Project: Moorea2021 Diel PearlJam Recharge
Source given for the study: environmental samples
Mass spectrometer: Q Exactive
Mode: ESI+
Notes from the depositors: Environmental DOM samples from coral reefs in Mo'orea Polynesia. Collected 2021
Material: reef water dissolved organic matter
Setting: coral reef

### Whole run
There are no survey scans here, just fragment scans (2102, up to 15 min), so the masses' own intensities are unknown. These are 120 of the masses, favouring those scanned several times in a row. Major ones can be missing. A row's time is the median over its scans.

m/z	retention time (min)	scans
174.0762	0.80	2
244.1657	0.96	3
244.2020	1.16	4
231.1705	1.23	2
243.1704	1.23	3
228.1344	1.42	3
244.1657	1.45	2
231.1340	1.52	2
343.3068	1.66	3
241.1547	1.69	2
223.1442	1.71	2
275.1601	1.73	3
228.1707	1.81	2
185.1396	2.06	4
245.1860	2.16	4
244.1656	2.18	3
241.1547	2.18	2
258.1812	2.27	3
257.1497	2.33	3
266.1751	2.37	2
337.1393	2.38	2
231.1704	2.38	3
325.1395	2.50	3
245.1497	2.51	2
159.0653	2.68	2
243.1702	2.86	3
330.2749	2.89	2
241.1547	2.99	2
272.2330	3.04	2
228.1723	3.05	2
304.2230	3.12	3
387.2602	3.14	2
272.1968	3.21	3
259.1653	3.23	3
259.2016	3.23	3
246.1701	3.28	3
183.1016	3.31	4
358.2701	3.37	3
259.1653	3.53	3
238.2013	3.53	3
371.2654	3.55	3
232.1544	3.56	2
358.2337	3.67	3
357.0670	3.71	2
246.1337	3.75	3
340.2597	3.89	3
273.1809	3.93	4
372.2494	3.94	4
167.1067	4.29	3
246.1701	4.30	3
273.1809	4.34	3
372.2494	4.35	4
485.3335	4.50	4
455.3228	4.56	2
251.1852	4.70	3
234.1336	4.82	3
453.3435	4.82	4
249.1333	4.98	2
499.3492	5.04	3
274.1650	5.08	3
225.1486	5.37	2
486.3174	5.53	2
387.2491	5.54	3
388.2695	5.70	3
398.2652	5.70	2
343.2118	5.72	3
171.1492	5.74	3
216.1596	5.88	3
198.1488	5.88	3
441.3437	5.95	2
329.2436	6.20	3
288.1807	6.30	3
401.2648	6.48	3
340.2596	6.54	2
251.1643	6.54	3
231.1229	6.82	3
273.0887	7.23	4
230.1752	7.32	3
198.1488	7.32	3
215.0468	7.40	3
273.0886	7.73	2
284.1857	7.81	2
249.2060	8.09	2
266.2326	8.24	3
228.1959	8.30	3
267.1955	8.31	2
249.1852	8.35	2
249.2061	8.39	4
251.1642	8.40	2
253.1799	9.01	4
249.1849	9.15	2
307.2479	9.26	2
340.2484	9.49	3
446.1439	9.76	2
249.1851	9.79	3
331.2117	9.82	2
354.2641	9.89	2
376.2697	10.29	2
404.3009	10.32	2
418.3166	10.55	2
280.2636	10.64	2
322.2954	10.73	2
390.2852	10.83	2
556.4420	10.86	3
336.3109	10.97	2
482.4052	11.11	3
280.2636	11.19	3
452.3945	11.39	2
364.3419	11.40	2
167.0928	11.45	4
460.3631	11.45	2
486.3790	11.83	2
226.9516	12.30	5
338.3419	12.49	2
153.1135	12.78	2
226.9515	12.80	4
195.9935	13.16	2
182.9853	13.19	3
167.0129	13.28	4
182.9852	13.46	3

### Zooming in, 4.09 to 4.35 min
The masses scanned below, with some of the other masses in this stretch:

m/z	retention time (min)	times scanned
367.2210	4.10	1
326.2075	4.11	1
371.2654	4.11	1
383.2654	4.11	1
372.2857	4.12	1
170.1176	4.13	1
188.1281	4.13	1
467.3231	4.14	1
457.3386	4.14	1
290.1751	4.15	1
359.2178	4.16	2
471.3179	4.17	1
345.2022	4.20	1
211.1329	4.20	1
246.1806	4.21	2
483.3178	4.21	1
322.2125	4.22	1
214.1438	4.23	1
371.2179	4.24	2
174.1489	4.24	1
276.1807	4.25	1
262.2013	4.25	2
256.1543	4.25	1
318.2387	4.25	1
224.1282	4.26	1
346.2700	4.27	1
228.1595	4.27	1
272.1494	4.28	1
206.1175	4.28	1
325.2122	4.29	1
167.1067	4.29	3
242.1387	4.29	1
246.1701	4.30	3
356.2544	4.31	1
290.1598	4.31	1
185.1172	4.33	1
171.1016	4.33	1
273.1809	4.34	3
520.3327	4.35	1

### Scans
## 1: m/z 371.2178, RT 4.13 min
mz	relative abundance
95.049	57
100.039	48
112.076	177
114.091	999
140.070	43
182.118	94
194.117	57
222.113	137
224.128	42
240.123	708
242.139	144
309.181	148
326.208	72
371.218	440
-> C18H31N2O6+; most likely C18H30N2O6 as [M+H]+. No structure assigned.
Assigned peaks: 95.049: C6H7O+; 100.039: C4H6NO2+; 112.076: C6H10NO+; 114.091: C6H12NO+; 140.070: C7H10NO2+; 182.118: C10H16NO2+; 194.117: C11H16NO2+; 222.113: C12H16NO3+; 224.128: C12H18NO3+; 240.123: C12H18NO4+; 242.139: C12H20NO4+; 309.181: C16H25N2O4+ (C2H6O2 lost); 371.218: precursor

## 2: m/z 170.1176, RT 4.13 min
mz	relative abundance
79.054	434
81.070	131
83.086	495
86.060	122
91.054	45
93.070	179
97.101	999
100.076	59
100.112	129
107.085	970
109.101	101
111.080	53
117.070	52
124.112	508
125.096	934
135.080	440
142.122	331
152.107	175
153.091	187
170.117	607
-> Composition C9H16NO2+; not identified further.
Assigned peaks: 79.054: C6H7+ (C3H9NO2 lost); 81.070: C6H9+ (C3H7NO2 lost); 83.086: C6H11+ (C3H5NO2 lost); 86.060: C4H8NO+ (C5H8O lost); 91.054: C7H7+; 93.070: C7H9+ (C2H7NO2 lost); 97.101: C7H13+ (C2H3NO2 lost); 100.076: C5H10NO+ (C4H6O lost); 100.112: C6H14N+ (C3H2O2 lost); 107.085: C8H11+ (CH5NO2 lost); 109.101: C8H13+ (CH3NO2 lost); 111.080: C7H11O+ (C2H5NO lost); 117.070: C9H9+ (2 H2O + NH3 lost); 124.112: C8H14N+ (CH2O2 lost); 125.096: C8H13O+ (CH3NO lost); 135.080: C9H11O+ (H2O + NH3 lost); 142.122: C8H16NO+ (CO lost); 152.107: C9H14NO+ (H2O lost); 153.091: C9H13O2+ (NH3 lost); 170.117: precursor

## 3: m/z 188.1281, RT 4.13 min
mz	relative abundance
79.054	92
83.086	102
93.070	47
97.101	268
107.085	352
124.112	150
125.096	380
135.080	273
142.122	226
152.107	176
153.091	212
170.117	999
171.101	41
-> [M+H]+ of C9H17NO3; best candidate, uncertain: 9-amino-9-oxononanoic acid, NC(=O)CCCCCCCC(=O)O.
Structure candidates for C9H17NO3 [M+H]+, most likely first: 9-amino-9-oxononanoic acid, NC(=O)CCCCCCCC(=O)O, p=53%; 8-amino-7-oxononanoic acid, CC(N)C(=O)CCCCCC(=O)O, p=7%; 8-amino-2-methyl-8-oxooctanoic acid, CC(CCCCCC(N)=O)C(=O)O, p=5%; other, p=35%
Assigned peaks: 79.054: C6H7+; 83.086: C6H11+; 93.070: C7H9+; 97.101: C7H13+ (C2H5NO3 lost); 107.085: C8H11+; 124.112: C8H14N+ (CH2O2 + H2O lost); 125.096: C8H13O+ (CH5NO2 lost); 135.080: C9H11O+ (2 H2O + NH3 lost); 142.122: C8H16NO+ (CH2O2 lost); 152.107: C9H14NO+ (2 H2O lost); 153.091: C9H13O2+ (H2O + NH3 lost); 170.117: C9H16NO2+ (H2O lost); 171.101: C9H15O3+ (NH3 lost)

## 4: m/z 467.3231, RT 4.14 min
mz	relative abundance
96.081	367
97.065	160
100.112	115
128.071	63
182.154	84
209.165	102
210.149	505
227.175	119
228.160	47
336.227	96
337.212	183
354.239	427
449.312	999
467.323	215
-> C24H43N4O5+; most likely C24H42N4O5 as [M+H]+. No structure assigned.
Assigned peaks: 96.081: C6H10N+; 97.065: C6H9O+; 100.112: C6H14N+; 128.071: C6H10NO2+; 182.154: C11H20NO+; 209.165: C12H21N2O+; 210.149: C12H20NO2+; 227.175: C12H23N2O2+; 228.160: C12H22NO3+; 336.227: C18H30N3O3+; 337.212: C18H29N2O4+; 354.239: C18H32N3O4+; 449.312: C24H41N4O4+ (H2O lost); 467.323: precursor

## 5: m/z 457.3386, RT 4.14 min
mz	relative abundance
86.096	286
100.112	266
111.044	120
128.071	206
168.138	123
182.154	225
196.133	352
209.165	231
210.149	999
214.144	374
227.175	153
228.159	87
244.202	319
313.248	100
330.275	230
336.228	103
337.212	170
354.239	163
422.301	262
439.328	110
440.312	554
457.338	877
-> C23H45N4O5+; most likely C23H44N4O5 as [M+H]+. No structure assigned.
Assigned peaks: 86.096: C5H12N+; 100.112: C6H14N+; 111.044: C6H7O2+; 128.071: C6H10NO2+; 168.138: C10H18NO+; 182.154: C11H20NO+; 196.133: C11H18NO2+; 209.165: C12H21N2O+; 210.149: C12H20NO2+; 214.144: C11H20NO3+; 227.175: C12H23N2O2+; 228.159: C12H22NO3+; 244.202: C12H26N3O2+; 313.248: C17H33N2O3+; 330.275: C17H36N3O3+; 354.239: C18H32N3O4+; 422.301: C23H40N3O4+ (H2O + NH3 lost); 439.328: C23H43N4O4+ (H2O lost); 440.312: C23H42N3O5+ (NH3 lost); 457.338: precursor

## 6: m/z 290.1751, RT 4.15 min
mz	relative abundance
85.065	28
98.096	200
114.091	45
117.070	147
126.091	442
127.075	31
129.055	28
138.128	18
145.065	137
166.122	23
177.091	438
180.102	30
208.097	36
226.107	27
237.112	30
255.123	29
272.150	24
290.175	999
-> Composition C17H24NO3+; not identified further.
Assigned peaks: 85.065: C5H9O+; 98.096: C6H12N+; 114.091: C6H12NO+; 117.070: C9H9+; 126.091: C7H12NO+; 127.075: C7H11O2+; 129.055: C6H9O3+; 138.128: C9H16N+; 145.065: C10H9O+; 166.122: C10H16NO+; 177.091: C11H13O2+; 180.102: C10H14NO2+; 208.097: C11H14NO3+ (C6H10 lost); 290.175: precursor

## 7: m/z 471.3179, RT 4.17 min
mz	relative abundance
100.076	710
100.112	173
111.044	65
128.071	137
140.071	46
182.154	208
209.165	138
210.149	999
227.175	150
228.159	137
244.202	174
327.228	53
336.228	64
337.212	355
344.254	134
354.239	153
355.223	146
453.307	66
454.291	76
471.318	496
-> C23H43N4O6+; most likely C23H42N4O6 as [M+H]+. No structure assigned.
Assigned peaks: 100.076: C5H10NO+; 100.112: C6H14N+; 111.044: C6H7O2+; 128.071: C6H10NO2+; 140.071: C7H10NO2+; 182.154: C11H20NO+; 209.165: C12H21N2O+; 210.149: C12H20NO2+; 227.175: C12H23N2O2+; 228.159: C12H22NO3+; 244.202: C12H26N3O2+; 327.228: C17H31N2O4+; 336.228: C18H30N3O3+; 337.212: C18H29N2O4+; 344.254: C17H34N3O4+; 354.239: C18H32N3O4+; 355.223: C18H31N2O5+; 453.307: C23H41N4O5+ (H2O lost); 454.291: C23H40N3O6+ (NH3 lost); 471.318: precursor

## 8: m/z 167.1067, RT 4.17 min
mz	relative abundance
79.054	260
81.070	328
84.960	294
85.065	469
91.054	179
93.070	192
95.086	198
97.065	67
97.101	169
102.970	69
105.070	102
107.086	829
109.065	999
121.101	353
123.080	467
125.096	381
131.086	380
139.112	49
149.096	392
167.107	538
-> Composition C10H15O2+; not identified further. May be an in-source fragment.
Assigned peaks: 79.054: C6H7+ (C4H8O2 lost); 81.070: C6H9+ (C4H6O2 lost); 85.065: C5H9O+ (C5H6O lost); 91.054: C7H7+ (C3H8O2 lost); 93.070: C7H9+ (C3H6O2 lost); 95.086: C7H11+ (C3H4O2 lost); 97.065: C6H9O+ (C4H6O lost); 97.101: C7H13+ (C3H2O2 lost); 105.070: C8H9+ (C2H6O2 lost); 107.086: C8H11+ (C2H4O2 lost); 109.065: C7H9O+ (C3H6O lost); 121.101: C9H13+ (CH2O2 lost); 123.080: C8H11O+ (C2H4O lost); 125.096: C8H13O+ (C2H2O lost); 131.086: C10H11+ (2 H2O lost); 139.112: C9H15O+ (CO lost); 149.096: C10H13O+ (H2O lost); 167.107: precursor

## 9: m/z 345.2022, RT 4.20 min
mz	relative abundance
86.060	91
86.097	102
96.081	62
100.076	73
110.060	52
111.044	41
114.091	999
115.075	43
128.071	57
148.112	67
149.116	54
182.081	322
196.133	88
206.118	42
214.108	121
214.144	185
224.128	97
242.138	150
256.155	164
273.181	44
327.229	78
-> C16H29N2O6+; most likely C16H28N2O6 as [M+H]+. No structure assigned.
Assigned peaks: 86.060: C4H8NO+; 86.097: C5H12N+; 96.081: C6H10N+; 100.076: C5H10NO+; 110.060: C6H8NO+; 111.044: C6H7O2+; 114.091: C6H12NO+; 115.075: C6H11O2+; 128.071: C6H10NO2+; 148.112: C10H14N+; 182.081: C9H12NO3+; 196.133: C11H18NO2+; 214.108: C10H16NO4+; 214.144: C11H20NO3+; 224.128: C12H18NO3+; 242.138: C12H20NO4+; 256.155: C13H22NO4+ (C3H7NO2 lost); 273.181: C13H25N2O4+ (C3H4O2 lost)

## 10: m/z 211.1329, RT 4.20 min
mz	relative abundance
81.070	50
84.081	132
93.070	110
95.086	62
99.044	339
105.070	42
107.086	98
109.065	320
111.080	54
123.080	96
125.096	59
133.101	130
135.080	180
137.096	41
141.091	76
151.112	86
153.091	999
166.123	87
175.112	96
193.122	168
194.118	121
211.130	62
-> Precursor ion composition C12H19O3+; no structure assigned.
Assigned peaks: 81.070: C6H9+; 93.070: C7H9+; 95.086: C7H11+; 99.044: C5H7O2+; 105.070: C8H9+; 107.086: C8H11+; 109.065: C7H9O+; 111.080: C7H11O+; 123.080: C8H11O+ (C4H8O2 lost); 125.096: C8H13O+ (C4H6O2 lost); 133.101: C10H13+ (C2H6O3 lost); 135.080: C9H11O+ (C3H8O2 lost); 137.096: C9H13O+ (C3H6O2 lost); 141.091: C8H13O2+ (C4H6O lost); 151.112: C10H15O+ (C2H4O2 lost); 153.091: C9H13O2+ (C3H6O lost); 175.112: C12H15O+ (2 H2O lost); 193.122: C12H17O2+ (H2O lost)

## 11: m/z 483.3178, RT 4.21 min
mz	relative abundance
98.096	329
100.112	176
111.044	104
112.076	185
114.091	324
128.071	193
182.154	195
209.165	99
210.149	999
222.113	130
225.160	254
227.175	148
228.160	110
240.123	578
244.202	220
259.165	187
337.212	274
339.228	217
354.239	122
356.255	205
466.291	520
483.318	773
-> C24H43N4O6+; most likely C24H42N4O6 as [M+H]+. No structure assigned.
Assigned peaks: 98.096: C6H12N+; 100.112: C6H14N+; 111.044: C6H7O2+; 112.076: C6H10NO+; 114.091: C6H12NO+; 128.071: C6H10NO2+; 182.154: C11H20NO+; 209.165: C12H21N2O+; 210.149: C12H20NO2+; 222.113: C12H16NO3+; 225.160: C12H21N2O2+; 227.175: C12H23N2O2+; 228.160: C12H22NO3+; 240.123: C12H18NO4+; 244.202: C12H26N3O2+; 259.165: C12H23N2O4+; 337.212: C18H29N2O4+; 339.228: C18H31N2O4+; 354.239: C18H32N3O4+; 356.255: C18H34N3O4+; 466.291: C24H40N3O6+ (NH3 lost); 483.318: precursor

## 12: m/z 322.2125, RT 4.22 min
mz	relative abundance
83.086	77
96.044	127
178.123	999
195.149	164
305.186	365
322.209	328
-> Tentative composition C17H28N3O3+.
Assigned peaks: 83.086: C6H11+; 96.044: C5H6NO+; 178.123: C11H16NO+; 195.149: C11H19N2O+; 305.186: C17H25N2O3+ (NH3 lost)

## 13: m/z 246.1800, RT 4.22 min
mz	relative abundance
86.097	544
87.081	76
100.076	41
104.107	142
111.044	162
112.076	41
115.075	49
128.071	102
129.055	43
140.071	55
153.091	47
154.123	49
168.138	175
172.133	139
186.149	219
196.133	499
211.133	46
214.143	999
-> By mass alone: 172.133 C9H18NO2+, 168.138 C10H18NO+, 128.071 C6H10NO2+, 104.107 C5H14NO+, 87.081 C5H11O+, 86.097 C5H12N+.

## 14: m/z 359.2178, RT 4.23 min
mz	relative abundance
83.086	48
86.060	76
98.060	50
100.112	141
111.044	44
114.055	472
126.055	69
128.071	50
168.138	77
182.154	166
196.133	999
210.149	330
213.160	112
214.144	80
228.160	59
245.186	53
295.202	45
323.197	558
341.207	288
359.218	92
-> C17H31N2O6+; most likely C17H30N2O6 as [M+H]+. No structure assigned.
Structure candidates for C17H30N2O6 [M+H]+, most likely first: O=C(O)CCCCC(=O)NCCCCCCNC(=O)CCCC(=O)O (in silico), p=13%; other, p=87%
Assigned peaks: 83.086: C6H11+; 86.060: C4H8NO+; 98.060: C5H8NO+; 100.112: C6H14N+; 111.044: C6H7O2+; 114.055: C5H8NO2+; 126.055: C6H8NO2+; 128.071: C6H10NO2+; 168.138: C10H18NO+; 182.154: C11H20NO+; 196.133: C11H18NO2+; 210.149: C12H20NO2+; 213.160: C11H21N2O2+; 214.144: C11H20NO3+; 228.160: C12H22NO3+; 245.186: C12H25N2O3+; 295.202: C16H27N2O3+ (CH2O2 + H2O lost); 323.197: C17H27N2O4+ (2 H2O lost); 341.207: C17H29N2O5+ (H2O lost); 359.218: precursor

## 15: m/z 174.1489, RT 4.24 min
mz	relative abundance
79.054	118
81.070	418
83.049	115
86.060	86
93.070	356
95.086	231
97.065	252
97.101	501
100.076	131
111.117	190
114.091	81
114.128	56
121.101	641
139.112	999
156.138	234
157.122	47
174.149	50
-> Composition C9H20NO2+; not identified further.
Assigned peaks: 79.054: C6H7+; 81.070: C6H9+; 83.049: C5H7O+; 86.060: C4H8NO+ (C5H12O lost); 93.070: C7H9+; 95.086: C7H11+; 97.065: C6H9O+; 97.101: C7H13+ (C2H7NO2 lost); 100.076: C5H10NO+ (C4H10O lost); 111.117: C8H15+ (CH5NO2 lost); 114.091: C6H12NO+ (C3H8O lost); 114.128: C7H16N+ (C2H4O2 lost); 121.101: C9H13+ (2 H2O + NH3 lost); 139.112: C9H15O+ (H2O + NH3 lost); 156.138: C9H18NO+ (H2O lost); 157.122: C9H17O2+ (NH3 lost); 174.149: precursor

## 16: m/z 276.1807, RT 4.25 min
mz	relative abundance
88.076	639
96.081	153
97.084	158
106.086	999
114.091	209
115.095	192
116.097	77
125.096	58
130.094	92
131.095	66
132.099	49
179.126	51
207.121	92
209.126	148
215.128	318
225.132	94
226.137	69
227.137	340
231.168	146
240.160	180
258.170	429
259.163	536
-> C13H26NO5+; most likely C13H25NO5 as [M+H]+. No structure assigned.
Structure candidates for C13H25NO5 [M+H]+, most likely first: O=C(O)CCCCCCCC(=O)N(CCO)CCO (in silico), p=13%; other, p=87%
Assigned peaks: 88.076: C4H10NO+; 96.081: C6H10N+; 106.086: C4H12NO2+; 114.091: C6H12NO+; 125.096: C8H13O+; 215.128: C11H19O4+ (C2H7NO lost); 240.160: C13H22NO3+ (2 H2O lost); 258.170: C13H24NO4+ (H2O lost)

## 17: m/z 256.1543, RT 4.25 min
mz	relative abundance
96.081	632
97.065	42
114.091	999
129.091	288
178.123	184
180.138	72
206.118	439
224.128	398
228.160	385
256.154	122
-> Composition C13H22NO4+; not identified further. Class: Fatty Acyls.
Assigned peaks: 96.081: C6H10N+; 97.065: C6H9O+; 114.091: C6H12NO+; 129.091: C7H13O2+; 178.123: C11H16NO+ (C2H6O3 lost); 180.138: C11H18NO+ (C2H4O3 lost); 206.118: C12H16NO2+; 224.128: C12H18NO3+ (CH4O lost); 228.160: C12H22NO3+ (CO lost); 256.154: precursor

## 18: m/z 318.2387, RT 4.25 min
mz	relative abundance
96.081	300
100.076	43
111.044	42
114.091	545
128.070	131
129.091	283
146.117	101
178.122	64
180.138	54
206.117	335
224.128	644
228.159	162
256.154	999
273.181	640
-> Ranked ion formulas (unconfirmed): C15H32N3O4+, score 0.19. Losses from the precursor: C2H7N to 273.181. By mass alone: 146.117 C7H16NO2+, 129.091 C7H13O2+, 128.070 C6H10NO2+, 114.091 C6H12NO+, 96.081 C6H10N+.

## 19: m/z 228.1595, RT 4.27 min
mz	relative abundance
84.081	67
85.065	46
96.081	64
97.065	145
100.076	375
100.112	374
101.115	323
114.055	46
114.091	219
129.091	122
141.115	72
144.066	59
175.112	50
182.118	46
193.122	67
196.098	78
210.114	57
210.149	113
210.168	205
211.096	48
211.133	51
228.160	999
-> Composition C12H22NO3+; not identified further.
Assigned peaks: 84.081: C5H10N+; 85.065: C5H9O+; 96.081: C6H10N+; 97.065: C6H9O+; 100.076: C5H10NO+; 100.112: C6H14N+; 114.055: C5H8NO2+; 114.091: C6H12NO+; 129.091: C7H13O2+ (C5H9NO lost); 144.066: C6H10NO3+ (C6H12 lost); 175.112: C12H15O+ (2 H2O + NH3 lost); 182.118: C10H16NO2+ (C2H6O lost); 193.122: C12H17O2+ (H2O + NH3 lost); 210.149: C12H20NO2+ (H2O lost); 211.133: C12H19O3+ (NH3 lost); 228.160: precursor

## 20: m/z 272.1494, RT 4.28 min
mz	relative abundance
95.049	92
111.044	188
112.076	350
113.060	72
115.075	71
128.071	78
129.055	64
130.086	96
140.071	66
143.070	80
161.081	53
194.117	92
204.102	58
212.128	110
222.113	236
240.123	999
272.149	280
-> Composition C13H22NO5+; not identified further.
Assigned peaks: 95.049: C6H7O+; 111.044: C6H7O2+; 112.076: C6H10NO+; 113.060: C6H9O2+; 115.075: C6H11O2+; 128.071: C6H10NO2+; 129.055: C6H9O3+; 130.086: C6H12NO2+; 140.071: C7H10NO2+; 143.070: C7H11O3+; 161.081: C7H13O4+; 194.117: C11H16NO2+ (C2H6O3 lost); 204.102: C12H14NO2+; 212.128: C11H18NO3+ (C2H4O2 lost); 222.113: C12H16NO3+; 240.123: C12H18NO4+ (CH4O lost); 272.149: precursor

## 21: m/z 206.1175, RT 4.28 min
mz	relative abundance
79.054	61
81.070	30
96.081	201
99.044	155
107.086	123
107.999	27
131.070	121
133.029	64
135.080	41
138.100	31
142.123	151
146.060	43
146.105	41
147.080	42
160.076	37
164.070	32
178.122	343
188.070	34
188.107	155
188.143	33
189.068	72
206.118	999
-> Tentative composition C12H16NO2+.
Assigned peaks: 79.054: C6H7+; 81.070: C6H9+; 96.081: C6H10N+; 99.044: C5H7O2+; 107.086: C8H11+ (C4H5NO2 lost); 133.029: C8H5O2+ (C4H11N lost); 135.080: C9H11O+ (C3H5NO lost); 146.060: C9H8NO+ (C3H8O lost); 147.080: C10H11O+ (C2H5NO lost); 160.076: C10H10NO+ (C2H6O lost); 164.070: C9H10NO2+ (C3H6 lost); 178.122: C11H16NO+ (CO lost); 188.107: C12H14NO+ (H2O lost); 206.118: precursor

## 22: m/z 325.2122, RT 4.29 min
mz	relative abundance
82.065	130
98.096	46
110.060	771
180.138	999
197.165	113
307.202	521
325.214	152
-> Composition C17H29N2O4+; not identified further.
Assigned peaks: 82.065: C5H8N+; 98.096: C6H12N+; 110.060: C6H8NO+; 180.138: C11H18NO+; 197.165: C11H21N2O+; 307.202: C17H27N2O3+ (H2O lost); 325.214: precursor

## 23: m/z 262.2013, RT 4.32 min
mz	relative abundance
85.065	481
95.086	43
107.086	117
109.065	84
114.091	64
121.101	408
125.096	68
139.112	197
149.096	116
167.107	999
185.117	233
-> C13H28NO4+; most likely C13H24O4 as [M+NH4]+. No structure assigned.
Assigned peaks: 85.065: C5H9O+; 95.086: C7H11+; 107.086: C8H11+; 109.065: C7H9O+; 121.101: C9H13+; 125.096: C8H13O+; 139.112: C9H15O+; 149.096: C10H13O+; 167.107: C10H15O2+; 185.117: C10H17O3+

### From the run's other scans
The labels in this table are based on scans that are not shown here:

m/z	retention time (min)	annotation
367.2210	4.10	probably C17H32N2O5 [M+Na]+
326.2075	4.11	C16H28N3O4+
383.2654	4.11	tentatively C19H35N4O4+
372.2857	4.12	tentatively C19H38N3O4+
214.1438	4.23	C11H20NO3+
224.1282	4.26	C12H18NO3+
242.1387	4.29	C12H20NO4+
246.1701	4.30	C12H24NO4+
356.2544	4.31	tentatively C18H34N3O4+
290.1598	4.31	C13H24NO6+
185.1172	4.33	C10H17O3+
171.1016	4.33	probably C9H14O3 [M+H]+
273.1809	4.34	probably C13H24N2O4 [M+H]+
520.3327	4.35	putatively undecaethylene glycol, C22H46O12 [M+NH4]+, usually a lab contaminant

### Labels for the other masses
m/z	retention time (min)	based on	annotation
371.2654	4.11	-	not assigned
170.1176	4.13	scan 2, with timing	probably [M+H-H2O]+ of the molecule that gives 188.1281 (tentatively 9-amino-9-oxononanoic acid)
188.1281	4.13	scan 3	tentatively 9-amino-9-oxononanoic acid, C9H17NO3 [M+H]+
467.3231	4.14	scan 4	probably C24H42N4O5 [M+H]+
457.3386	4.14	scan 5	probably C23H44N4O5 [M+H]+
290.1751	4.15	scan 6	C17H24NO3+
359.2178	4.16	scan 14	probably C17H30N2O6 [M+H]+
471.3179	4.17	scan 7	probably C23H42N4O6 [M+H]+
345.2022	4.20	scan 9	probably C16H28N2O6 [M+H]+
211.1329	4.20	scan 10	C12H19O3+
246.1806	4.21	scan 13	not assigned
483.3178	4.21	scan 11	probably C24H42N4O6 [M+H]+
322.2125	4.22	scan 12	tentatively C17H28N3O3+
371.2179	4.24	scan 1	probably C18H30N2O6 [M+H]+
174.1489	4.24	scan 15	C9H20NO2+
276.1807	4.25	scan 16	probably C13H25NO5 [M+H]+
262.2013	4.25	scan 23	probably C13H24O4 [M+NH4]+
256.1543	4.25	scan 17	C13H22NO4+
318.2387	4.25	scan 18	not assigned
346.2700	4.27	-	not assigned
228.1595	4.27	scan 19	C12H22NO3+
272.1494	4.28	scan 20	C13H22NO5+
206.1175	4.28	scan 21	tentatively C12H16NO2+
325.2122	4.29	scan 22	C17H29N2O4+
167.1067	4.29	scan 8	C10H15O2+

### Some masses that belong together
- At 4.13 min, 2 masses probably come from one molecule, tentatively 9-amino-9-oxononanoic acid (C9H17NO3): 188.1281 [M+H]+ and 170.1176 [M+H-H2O]+.